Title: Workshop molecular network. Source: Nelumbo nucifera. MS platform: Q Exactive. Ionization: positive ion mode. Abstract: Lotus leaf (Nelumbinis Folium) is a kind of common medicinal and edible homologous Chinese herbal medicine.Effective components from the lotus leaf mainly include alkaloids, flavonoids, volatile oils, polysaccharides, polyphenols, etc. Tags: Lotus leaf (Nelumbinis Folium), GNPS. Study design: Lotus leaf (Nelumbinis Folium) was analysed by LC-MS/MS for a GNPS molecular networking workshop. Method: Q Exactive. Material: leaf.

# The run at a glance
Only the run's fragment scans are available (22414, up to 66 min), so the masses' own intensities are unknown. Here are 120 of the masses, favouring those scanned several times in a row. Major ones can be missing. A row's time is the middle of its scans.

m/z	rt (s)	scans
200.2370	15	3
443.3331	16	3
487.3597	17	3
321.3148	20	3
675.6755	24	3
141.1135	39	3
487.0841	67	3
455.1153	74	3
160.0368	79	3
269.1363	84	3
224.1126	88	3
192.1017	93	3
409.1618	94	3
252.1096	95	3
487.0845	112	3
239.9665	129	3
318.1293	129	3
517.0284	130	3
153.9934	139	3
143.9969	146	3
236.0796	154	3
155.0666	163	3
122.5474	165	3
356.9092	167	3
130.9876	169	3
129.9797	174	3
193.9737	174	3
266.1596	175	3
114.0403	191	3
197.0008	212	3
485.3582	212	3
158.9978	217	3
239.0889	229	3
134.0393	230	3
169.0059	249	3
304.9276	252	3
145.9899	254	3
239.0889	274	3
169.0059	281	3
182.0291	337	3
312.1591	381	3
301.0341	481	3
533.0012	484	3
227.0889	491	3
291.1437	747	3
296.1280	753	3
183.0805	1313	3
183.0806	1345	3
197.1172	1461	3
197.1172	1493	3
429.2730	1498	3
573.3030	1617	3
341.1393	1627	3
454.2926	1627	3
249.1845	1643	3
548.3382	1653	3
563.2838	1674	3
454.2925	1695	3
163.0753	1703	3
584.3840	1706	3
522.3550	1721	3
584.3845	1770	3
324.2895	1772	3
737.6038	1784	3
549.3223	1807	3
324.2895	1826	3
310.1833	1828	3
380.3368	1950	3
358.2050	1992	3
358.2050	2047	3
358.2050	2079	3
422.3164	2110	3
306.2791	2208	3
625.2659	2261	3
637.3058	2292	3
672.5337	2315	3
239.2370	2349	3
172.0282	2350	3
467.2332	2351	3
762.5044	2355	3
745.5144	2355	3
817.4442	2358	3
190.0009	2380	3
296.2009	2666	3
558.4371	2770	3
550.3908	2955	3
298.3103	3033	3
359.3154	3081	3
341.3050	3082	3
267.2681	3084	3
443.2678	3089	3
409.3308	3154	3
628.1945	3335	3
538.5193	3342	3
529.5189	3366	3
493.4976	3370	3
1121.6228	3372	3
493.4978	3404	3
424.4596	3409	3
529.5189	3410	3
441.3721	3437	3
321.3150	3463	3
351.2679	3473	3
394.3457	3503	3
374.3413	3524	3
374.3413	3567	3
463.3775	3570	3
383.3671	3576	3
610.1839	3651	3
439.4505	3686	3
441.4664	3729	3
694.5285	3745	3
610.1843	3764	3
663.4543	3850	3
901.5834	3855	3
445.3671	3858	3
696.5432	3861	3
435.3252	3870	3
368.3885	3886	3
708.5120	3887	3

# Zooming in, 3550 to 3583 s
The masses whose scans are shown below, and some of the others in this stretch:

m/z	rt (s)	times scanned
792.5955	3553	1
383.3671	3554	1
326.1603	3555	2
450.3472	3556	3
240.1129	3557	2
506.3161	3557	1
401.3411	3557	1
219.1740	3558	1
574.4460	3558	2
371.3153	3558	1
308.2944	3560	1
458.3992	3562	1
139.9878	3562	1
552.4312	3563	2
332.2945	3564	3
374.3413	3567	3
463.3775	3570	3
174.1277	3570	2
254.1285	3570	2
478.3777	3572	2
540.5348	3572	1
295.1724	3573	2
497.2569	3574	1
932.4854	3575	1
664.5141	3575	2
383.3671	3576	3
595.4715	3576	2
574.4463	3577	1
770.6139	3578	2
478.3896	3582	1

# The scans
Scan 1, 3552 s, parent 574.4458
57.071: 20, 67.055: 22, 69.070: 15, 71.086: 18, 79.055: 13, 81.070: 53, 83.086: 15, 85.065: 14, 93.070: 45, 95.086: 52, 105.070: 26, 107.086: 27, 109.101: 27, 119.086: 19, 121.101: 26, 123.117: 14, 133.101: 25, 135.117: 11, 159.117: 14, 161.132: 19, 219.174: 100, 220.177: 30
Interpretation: Likely formula C35H56O5 ([M+NH4]+, ion C35H60NO5+).
Fragment ions:
m/z 57.071 C4H9+
m/z 67.055 C5H7+
m/z 69.070 C5H9+
m/z 71.086 C5H11+
m/z 79.055 C6H7+
m/z 81.070 C6H9+
m/z 83.086 C6H11+
m/z 85.065 C5H9O+
m/z 93.070 C7H9+
m/z 95.086 C7H11+
m/z 105.070 C8H9+
m/z 107.086 C8H11+
m/z 109.101 C8H13+
m/z 119.086 C9H11+
m/z 121.101 C9H13+
m/z 123.117 C9H15+
m/z 133.101 C10H13+
m/z 135.117 C10H15+
m/z 159.117 C12H15+
m/z 161.132 C12H17+
m/z 219.174 C15H23O+

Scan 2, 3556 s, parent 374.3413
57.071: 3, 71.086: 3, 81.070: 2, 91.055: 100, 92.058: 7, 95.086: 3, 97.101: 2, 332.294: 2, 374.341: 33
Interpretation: Ion formula C25H44NO+; adduct and structure open.
Fragment ions:
m/z 91.055 C7H7+
m/z 374.341 precursor

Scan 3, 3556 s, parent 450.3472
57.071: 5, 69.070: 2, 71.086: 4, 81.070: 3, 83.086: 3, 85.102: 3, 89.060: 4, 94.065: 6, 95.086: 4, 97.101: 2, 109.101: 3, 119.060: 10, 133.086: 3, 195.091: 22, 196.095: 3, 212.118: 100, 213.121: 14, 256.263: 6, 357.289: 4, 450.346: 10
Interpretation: Likely formula C29H43N3O ([M+H]+, ion C29H44N3O+).
Ranked candidates for C29H43N3O [M+H]+:
22% CCCCCCCCCCCCCCCC(=O)NC(=Nc1ccccc1)Nc1ccccc1 (in silico)
78% not listed
Fragment ions:
m/z 57.071 C4H9+
m/z 94.065 C6H8N+
m/z 95.086 C7H11+
m/z 119.060 C7H7N2+
m/z 195.091 C13H11N2+
m/z 212.118 C13H14N3+
m/z 256.263 C16H34NO+
m/z 450.346 precursor

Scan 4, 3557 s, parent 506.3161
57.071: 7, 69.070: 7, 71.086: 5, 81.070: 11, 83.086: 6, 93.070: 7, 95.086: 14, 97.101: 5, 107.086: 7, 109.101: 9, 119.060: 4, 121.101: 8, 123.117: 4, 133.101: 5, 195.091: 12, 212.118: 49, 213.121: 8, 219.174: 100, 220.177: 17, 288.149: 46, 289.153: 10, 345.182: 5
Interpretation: By mass alone: 121.101 C9H13+, 109.101 C8H13+, 107.086 C8H11+, 97.101 C7H13+, 95.086 C7H11+, 93.070 C7H9+, 83.086 C6H11+, 81.070 C6H9+, 69.070 C5H9+.

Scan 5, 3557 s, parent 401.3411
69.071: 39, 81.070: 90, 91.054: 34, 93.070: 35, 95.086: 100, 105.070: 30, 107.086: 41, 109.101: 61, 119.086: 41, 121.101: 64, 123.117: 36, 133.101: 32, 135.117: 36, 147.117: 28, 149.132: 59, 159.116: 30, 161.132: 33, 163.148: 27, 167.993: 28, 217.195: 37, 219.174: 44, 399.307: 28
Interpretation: Likely formula C27H44O2 ([M+H]+, ion C27H45O2+).
Ranked candidates for C27H44O2 [M+H]+:
7% CC(=O)OCC=C(C)CCC=C(C)CCC=C(C)CCC=C(C)CCC=C(C)C
5% Calcidiol, C=C1CCC(O)CC1=CC=C1CCCC2(C)C1CCC2C(C)CCCC(C)(C)O
88% not listed
Fragment ions:
m/z 69.071 C5H9+
m/z 81.070 C6H9+
m/z 91.054 C7H7+
m/z 93.070 C7H9+
m/z 95.086 C7H11+
m/z 105.070 C8H9+
m/z 107.086 C8H11+
m/z 109.101 C8H13+
m/z 119.086 C9H11+
m/z 121.101 C9H13+
m/z 123.117 C9H15+
m/z 133.101 C10H13+
m/z 135.117 C10H15+
m/z 147.117 C11H15+
m/z 149.132 C11H17+
m/z 159.116 C12H15+
m/z 161.132 C12H17+
m/z 163.148 C12H19+
m/z 217.195 C16H25+
m/z 219.174 C15H23O+

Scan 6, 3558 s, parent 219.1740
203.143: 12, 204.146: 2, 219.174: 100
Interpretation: Ion formula C15H23O+; adduct and structure open. May be an in-source fragment.
Fragment ions:
m/z 203.143 C14H19O+ (CH4 lost)
m/z 219.174 precursor

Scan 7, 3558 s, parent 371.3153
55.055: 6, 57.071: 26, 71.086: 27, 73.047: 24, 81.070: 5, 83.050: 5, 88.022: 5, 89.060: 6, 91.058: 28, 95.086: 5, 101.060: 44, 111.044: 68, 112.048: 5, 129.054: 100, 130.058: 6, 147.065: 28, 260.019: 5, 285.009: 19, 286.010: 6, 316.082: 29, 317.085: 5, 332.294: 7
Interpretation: Ion formula C22H43O4+; adduct and structure open.
Fragment ions:
m/z 55.055 C4H7+
m/z 57.071 C4H9+
m/z 71.086 C5H11+
m/z 81.070 C6H9+
m/z 83.050 C5H7O+
m/z 95.086 C7H11+
m/z 101.060 C5H9O2+
m/z 111.044 C6H7O2+
m/z 129.054 C6H9O3+
m/z 147.065 C6H11O4+

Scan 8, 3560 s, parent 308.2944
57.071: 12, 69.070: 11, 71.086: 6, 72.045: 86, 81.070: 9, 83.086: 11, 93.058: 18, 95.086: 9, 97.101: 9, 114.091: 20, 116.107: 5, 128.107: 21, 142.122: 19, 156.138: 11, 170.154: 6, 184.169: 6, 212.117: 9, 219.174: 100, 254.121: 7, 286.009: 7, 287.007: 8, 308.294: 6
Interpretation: Best ion formula, uncertain: C20H38NO+. This spectrum alone may not be enough to confirm it.
Fragment ions:
m/z 57.071 C4H9+
m/z 69.070 C5H9+
m/z 71.086 C5H11+
m/z 72.045 C3H6NO+
m/z 81.070 C6H9+
m/z 83.086 C6H11+
m/z 93.058 C6H7N+•
m/z 95.086 C7H11+
m/z 97.101 C7H13+
m/z 114.091 C6H12NO+
m/z 116.107 C6H14NO+
m/z 128.107 C7H14NO+
m/z 142.122 C8H16NO+
m/z 156.138 C9H18NO+
m/z 170.154 C10H20NO+
m/z 184.169 C11H22NO+
m/z 308.294 precursor

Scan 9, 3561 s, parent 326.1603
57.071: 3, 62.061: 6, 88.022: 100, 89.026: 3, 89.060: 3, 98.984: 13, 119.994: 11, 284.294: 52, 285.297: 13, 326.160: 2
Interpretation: Likely formula C17H27NOS2 ([M+H]+, ion C17H28NOS2+).
Ranked candidates for C17H27NOS2 [M+H]+:
59% CN(C)C(=S)Sc1cc(C(C)(C)C)c(O)c(C(C)(C)C)c1
41% not listed
Fragment ions:
m/z 62.061 C2H8NO+
m/z 88.022 C3H6NS+
m/z 119.994 C3H6NS2+
m/z 326.160 precursor

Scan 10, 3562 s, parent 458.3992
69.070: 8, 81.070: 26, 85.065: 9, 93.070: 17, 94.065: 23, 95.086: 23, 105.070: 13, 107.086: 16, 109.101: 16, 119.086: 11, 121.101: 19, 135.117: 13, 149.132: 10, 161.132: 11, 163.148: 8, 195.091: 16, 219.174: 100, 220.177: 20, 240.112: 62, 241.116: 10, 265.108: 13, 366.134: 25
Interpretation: Ion formula C30H52NO2+; adduct and structure open.
Fragment ions:
m/z 69.070 C5H9+
m/z 81.070 C6H9+
m/z 85.065 C5H9O+
m/z 93.070 C7H9+
m/z 95.086 C7H11+
m/z 105.070 C8H9+
m/z 107.086 C8H11+
m/z 109.101 C8H13+
m/z 119.086 C9H11+
m/z 121.101 C9H13+
m/z 135.117 C10H15+
m/z 149.132 C11H17+
m/z 161.132 C12H17+
m/z 163.148 C12H19+
m/z 219.174 C15H23O+

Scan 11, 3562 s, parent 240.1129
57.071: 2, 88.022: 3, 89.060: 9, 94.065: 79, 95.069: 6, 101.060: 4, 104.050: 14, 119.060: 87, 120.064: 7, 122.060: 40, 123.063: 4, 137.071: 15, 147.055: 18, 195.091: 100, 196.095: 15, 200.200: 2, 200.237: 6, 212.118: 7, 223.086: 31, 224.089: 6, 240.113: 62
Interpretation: Likely formula C14H13N3O ([M+H]+, ion C14H14N3O+).
Fragment ions:
m/z 94.065 C6H8N+
m/z 104.050 C7H6N+
m/z 119.060 C7H7N2+
m/z 122.060 C7H8NO+
m/z 137.071 C7H9N2O+
m/z 147.055 C8H7N2O+ (C6H7N lost)
m/z 195.091 C13H11N2+ (CH3NO lost)
m/z 212.118 C13H14N3+ (CO lost)
m/z 223.086 C14H11N2O+ (NH3 lost)
m/z 240.113 precursor

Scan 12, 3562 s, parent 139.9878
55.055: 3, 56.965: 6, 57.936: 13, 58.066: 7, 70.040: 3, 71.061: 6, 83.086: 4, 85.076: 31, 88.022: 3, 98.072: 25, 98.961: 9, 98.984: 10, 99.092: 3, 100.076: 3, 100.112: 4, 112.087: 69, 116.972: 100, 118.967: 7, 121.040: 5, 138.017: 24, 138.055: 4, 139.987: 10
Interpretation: Unknown.

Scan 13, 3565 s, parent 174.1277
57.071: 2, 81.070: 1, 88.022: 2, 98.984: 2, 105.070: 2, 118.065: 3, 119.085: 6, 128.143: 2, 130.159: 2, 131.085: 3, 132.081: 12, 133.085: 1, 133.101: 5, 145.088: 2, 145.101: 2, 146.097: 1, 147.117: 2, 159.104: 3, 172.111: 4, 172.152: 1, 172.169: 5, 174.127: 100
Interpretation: Ion formula C12H16N+; adduct and structure open.
Fragment ions:
m/z 57.071 C4H9+
m/z 81.070 C6H9+ (C6H7N lost)
m/z 105.070 C8H9+ (C4H7N lost)
m/z 118.065 C8H8N+ (C4H8 lost)
m/z 119.085 C9H11+ (C3H5N lost)
m/z 131.085 C10H11+ (C2H5N lost)
m/z 132.081 C9H10N+ (C3H6 lost)
m/z 133.101 C10H13+ (C2H3N lost)
m/z 145.088 C10H11N+•
m/z 145.101 C11H13+ (CH3N lost)
m/z 146.097 C10H12N+ (C2H4 lost)
m/z 147.117 C11H15+ (HCN lost)
m/z 159.104 C11H13N+•
m/z 174.127 precursor

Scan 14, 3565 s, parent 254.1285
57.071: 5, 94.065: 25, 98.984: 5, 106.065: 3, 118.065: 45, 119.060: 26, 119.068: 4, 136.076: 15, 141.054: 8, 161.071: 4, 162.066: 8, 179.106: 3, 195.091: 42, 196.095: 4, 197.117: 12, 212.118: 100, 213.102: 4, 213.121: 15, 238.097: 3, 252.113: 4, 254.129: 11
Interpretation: Likely formula C15H15N3O ([M+H]+, ion C15H16N3O+). Class: Benzene and substituted derivatives.
Ranked candidates for C15H15N3O [M+H]+:
14% N-(N,N'-diphenylcarbamimidoyl)acetamide, CC(=O)NC(=Nc1ccccc1)Nc1ccccc1
4% CC(=O)N(C(N)=Nc1ccccc1)c1ccccc1 (in silico)
82% not listed
Fragment ions:
m/z 57.071 C4H9+
m/z 94.065 C6H8N+
m/z 118.065 C8H8N+
m/z 119.060 C7H7N2+
m/z 136.076 C8H10NO+
m/z 162.066 C8H8N3O+ (C7H8 lost)
m/z 195.091 C13H11N2+ (C2H5NO lost)
m/z 212.118 C13H14N3+ (C2H2O lost)
m/z 254.129 precursor

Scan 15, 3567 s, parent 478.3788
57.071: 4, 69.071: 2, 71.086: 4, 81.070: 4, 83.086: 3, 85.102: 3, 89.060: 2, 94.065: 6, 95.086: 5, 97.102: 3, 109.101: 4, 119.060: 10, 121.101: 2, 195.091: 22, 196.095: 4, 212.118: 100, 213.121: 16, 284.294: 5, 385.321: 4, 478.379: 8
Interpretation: Likely formula C31H47N3O ([M+H]+, ion C31H48N3O+).
Ranked candidates for C31H47N3O [M+H]+:
20% CCCCCCCCCCCCCCCCCC(=O)NC(=Nc1ccccc1)Nc1ccccc1 (in silico)
80% not listed
Fragment ions:
m/z 57.071 C4H9+
m/z 71.086 C5H11+
m/z 81.070 C6H9+
m/z 94.065 C6H8N+
m/z 95.086 C7H11+
m/z 119.060 C7H7N2+
m/z 195.091 C13H11N2+
m/z 212.118 C13H14N3+
m/z 284.294 C18H38NO+
m/z 478.379 precursor

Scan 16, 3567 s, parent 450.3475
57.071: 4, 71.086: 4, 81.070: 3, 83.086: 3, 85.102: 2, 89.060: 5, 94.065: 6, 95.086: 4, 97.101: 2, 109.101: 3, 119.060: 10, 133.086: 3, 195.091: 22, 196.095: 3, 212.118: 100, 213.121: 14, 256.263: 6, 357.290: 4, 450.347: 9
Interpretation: Likely formula C29H43N3O ([M+H]+, ion C29H44N3O+).
Ranked candidates for C29H43N3O [M+H]+:
22% CCCCCCCCCCCCCCCC(=O)NC(=Nc1ccccc1)Nc1ccccc1 (in silico)
78% not listed
Fragment ions:
m/z 57.071 C4H9+
m/z 94.065 C6H8N+
m/z 119.060 C7H7N2+
m/z 195.091 C13H11N2+
m/z 212.118 C13H14N3+
m/z 256.263 C16H34NO+
m/z 357.290 C23H37N2O+ (C6H7N lost)
m/z 450.347 precursor

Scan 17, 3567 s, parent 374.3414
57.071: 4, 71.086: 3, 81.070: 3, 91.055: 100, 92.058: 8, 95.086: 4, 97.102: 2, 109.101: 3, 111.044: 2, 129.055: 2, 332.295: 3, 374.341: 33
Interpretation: Ion formula C25H44NO+; adduct and structure open. Class: Fatty Acyls.
Fragment ions:
m/z 91.055 C7H7+
m/z 374.341 precursor

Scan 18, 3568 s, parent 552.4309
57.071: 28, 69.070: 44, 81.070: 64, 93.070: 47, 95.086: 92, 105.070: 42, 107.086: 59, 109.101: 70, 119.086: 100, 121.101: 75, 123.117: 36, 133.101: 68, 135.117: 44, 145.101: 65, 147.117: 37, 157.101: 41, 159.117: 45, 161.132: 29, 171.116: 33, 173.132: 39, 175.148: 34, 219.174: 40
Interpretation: By mass alone: 173.132 C13H17+, 161.132 C12H17+, 159.117 C12H15+, 147.117 C11H15+, 145.101 C11H13+, 135.117 C10H15+, 133.101 C10H13+, 123.117 C9H15+, 121.101 C9H13+, 119.086 C9H11+, 109.101 C8H13+, 107.086 C8H11+, 105.070 C8H9+, 95.086 C7H11+, 93.070 C7H9+, 81.070 C6H9+.

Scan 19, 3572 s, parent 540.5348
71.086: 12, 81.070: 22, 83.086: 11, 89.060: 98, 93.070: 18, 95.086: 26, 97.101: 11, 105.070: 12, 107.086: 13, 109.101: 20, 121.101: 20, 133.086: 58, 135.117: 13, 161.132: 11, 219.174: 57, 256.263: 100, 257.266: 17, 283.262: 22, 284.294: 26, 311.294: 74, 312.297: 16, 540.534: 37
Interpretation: Best ion formula, uncertain: C34H70NO3+.
Fragment ions:
m/z 71.086 C5H11+
m/z 81.070 C6H9+
m/z 83.086 C6H11+
m/z 93.070 C7H9+
m/z 95.086 C7H11+
m/z 97.101 C7H13+
m/z 105.070 C8H9+
m/z 107.086 C8H11+
m/z 109.101 C8H13+
m/z 121.101 C9H13+
m/z 135.117 C10H15+
m/z 161.132 C12H17+
m/z 219.174 C15H23O+
m/z 256.263 C16H34NO+
m/z 311.294 C20H39O2+
m/z 540.534 precursor

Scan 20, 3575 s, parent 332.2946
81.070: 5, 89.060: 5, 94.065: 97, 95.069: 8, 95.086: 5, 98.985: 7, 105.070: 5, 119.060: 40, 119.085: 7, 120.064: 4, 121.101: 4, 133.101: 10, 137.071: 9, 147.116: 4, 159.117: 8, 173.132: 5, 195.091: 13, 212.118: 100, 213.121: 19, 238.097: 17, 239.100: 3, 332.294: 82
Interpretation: Best ion formula, uncertain: C22H38NO+.

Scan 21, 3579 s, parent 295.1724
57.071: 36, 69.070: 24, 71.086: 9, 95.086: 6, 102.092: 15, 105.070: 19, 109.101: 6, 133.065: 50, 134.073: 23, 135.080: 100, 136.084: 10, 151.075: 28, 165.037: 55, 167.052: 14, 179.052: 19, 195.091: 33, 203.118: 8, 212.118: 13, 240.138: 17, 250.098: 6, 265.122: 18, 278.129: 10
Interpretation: By mass alone: 135.080 C9H11O+, 133.065 C9H9O+, 109.101 C8H13+, 105.070 C8H9+, 102.092 C5H12NO+, 95.086 C7H11+.

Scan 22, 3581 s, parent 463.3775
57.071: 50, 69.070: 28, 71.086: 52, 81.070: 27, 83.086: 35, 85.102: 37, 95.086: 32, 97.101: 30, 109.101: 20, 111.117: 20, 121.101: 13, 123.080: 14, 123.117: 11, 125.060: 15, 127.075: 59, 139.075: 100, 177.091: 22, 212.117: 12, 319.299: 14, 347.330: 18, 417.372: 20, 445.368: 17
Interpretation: Likely formula C29H50O4 ([M+H]+, ion C29H51O4+).
Ranked candidates for C29H50O4 [M+H]+:
8% CC1=C(CCC(C)(O)CCCC(C)CCCC(C)CCCC(C)C)C(=O)C2(C)OC2(C)C1=O
6% CC1=C2CCC(C)(CCCC(C)CCCC(C)CCCC(C)C)OC23OC3(C)C(C)(O)C1=O
5% CC1=C(C)C(=O)C2(CCC(C)(O)CCCC(C)CCCC(C)CCCC(C)C)OC2(C)C1=O
4% Alpha-Tocospiro A, CC(=O)C1(O)C(C)=C(C)C(=O)C12CCC(C)(CCCC(C)CCCC(C)CCCC(C)C)O2
77% not listed
Fragment ions:
m/z 57.071 C4H9+
m/z 69.070 C5H9+
m/z 71.086 C5H11+
m/z 81.070 C6H9+
m/z 83.086 C6H11+
m/z 85.102 C6H13+
m/z 95.086 C7H11+
m/z 97.101 C7H13+
m/z 109.101 C8H13+
m/z 111.117 C8H15+
m/z 121.101 C9H13+
m/z 123.080 C8H11O+
m/z 123.117 C9H15+
m/z 125.060 C7H9O2+
m/z 127.075 C7H11O2+
m/z 139.075 C8H11O2+
m/z 177.091 C11H13O2+
m/z 319.299 C22H39O+
m/z 347.330 C24H43O+
m/z 417.372 C28H49O2+ (CH2O2 lost)
m/z 445.368 C29H49O3+ (H2O lost)

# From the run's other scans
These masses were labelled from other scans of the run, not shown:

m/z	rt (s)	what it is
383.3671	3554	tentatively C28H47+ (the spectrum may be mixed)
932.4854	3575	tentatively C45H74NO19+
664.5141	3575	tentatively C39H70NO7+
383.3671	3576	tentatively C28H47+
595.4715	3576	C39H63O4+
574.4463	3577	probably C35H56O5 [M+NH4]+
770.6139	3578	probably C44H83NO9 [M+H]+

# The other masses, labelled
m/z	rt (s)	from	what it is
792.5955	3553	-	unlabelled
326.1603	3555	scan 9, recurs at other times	probably C17H27NOS2 [M+H]+ (perhaps background, or a peak's tail)
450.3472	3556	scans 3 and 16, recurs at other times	probably C29H43N3O [M+H]+ (perhaps background, or a peak's tail)
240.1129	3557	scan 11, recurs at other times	probably C14H13N3O [M+H]+ (perhaps background, or a peak's tail)
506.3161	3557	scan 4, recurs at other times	unlabelled (perhaps background, or a peak's tail)
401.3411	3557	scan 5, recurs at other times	probably C27H44O2 [M+H]+ (perhaps background, or a peak's tail)
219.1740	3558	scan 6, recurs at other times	probably C15H23O+ (perhaps background, or a peak's tail)
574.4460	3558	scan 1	probably C35H56O5 [M+NH4]+
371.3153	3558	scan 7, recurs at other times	C22H43O4+ (perhaps background, or a peak's tail)
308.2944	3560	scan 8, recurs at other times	tentatively C20H38NO+ (perhaps background, or a peak's tail)
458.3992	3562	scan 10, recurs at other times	C30H52NO2+ (perhaps background, or a peak's tail)
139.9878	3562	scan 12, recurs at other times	unlabelled (perhaps background, or a peak's tail)
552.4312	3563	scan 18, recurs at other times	unlabelled (perhaps background, or a peak's tail)
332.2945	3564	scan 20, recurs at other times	tentatively C22H38NO+ (perhaps background, or a peak's tail)
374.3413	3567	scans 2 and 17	C25H44NO+
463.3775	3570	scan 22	probably C29H50O4 [M+H]+
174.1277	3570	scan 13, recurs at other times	C12H16N+ (perhaps background, or a peak's tail)
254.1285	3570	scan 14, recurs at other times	probably C15H15N3O [M+H]+ (perhaps background, or a peak's tail)
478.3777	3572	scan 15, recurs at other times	probably C31H47N3O [M+H]+ (perhaps background, or a peak's tail)
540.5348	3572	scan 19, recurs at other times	tentatively C34H70NO3+ (perhaps background, or a peak's tail)
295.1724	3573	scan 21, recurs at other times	unlabelled (perhaps background, or a peak's tail)
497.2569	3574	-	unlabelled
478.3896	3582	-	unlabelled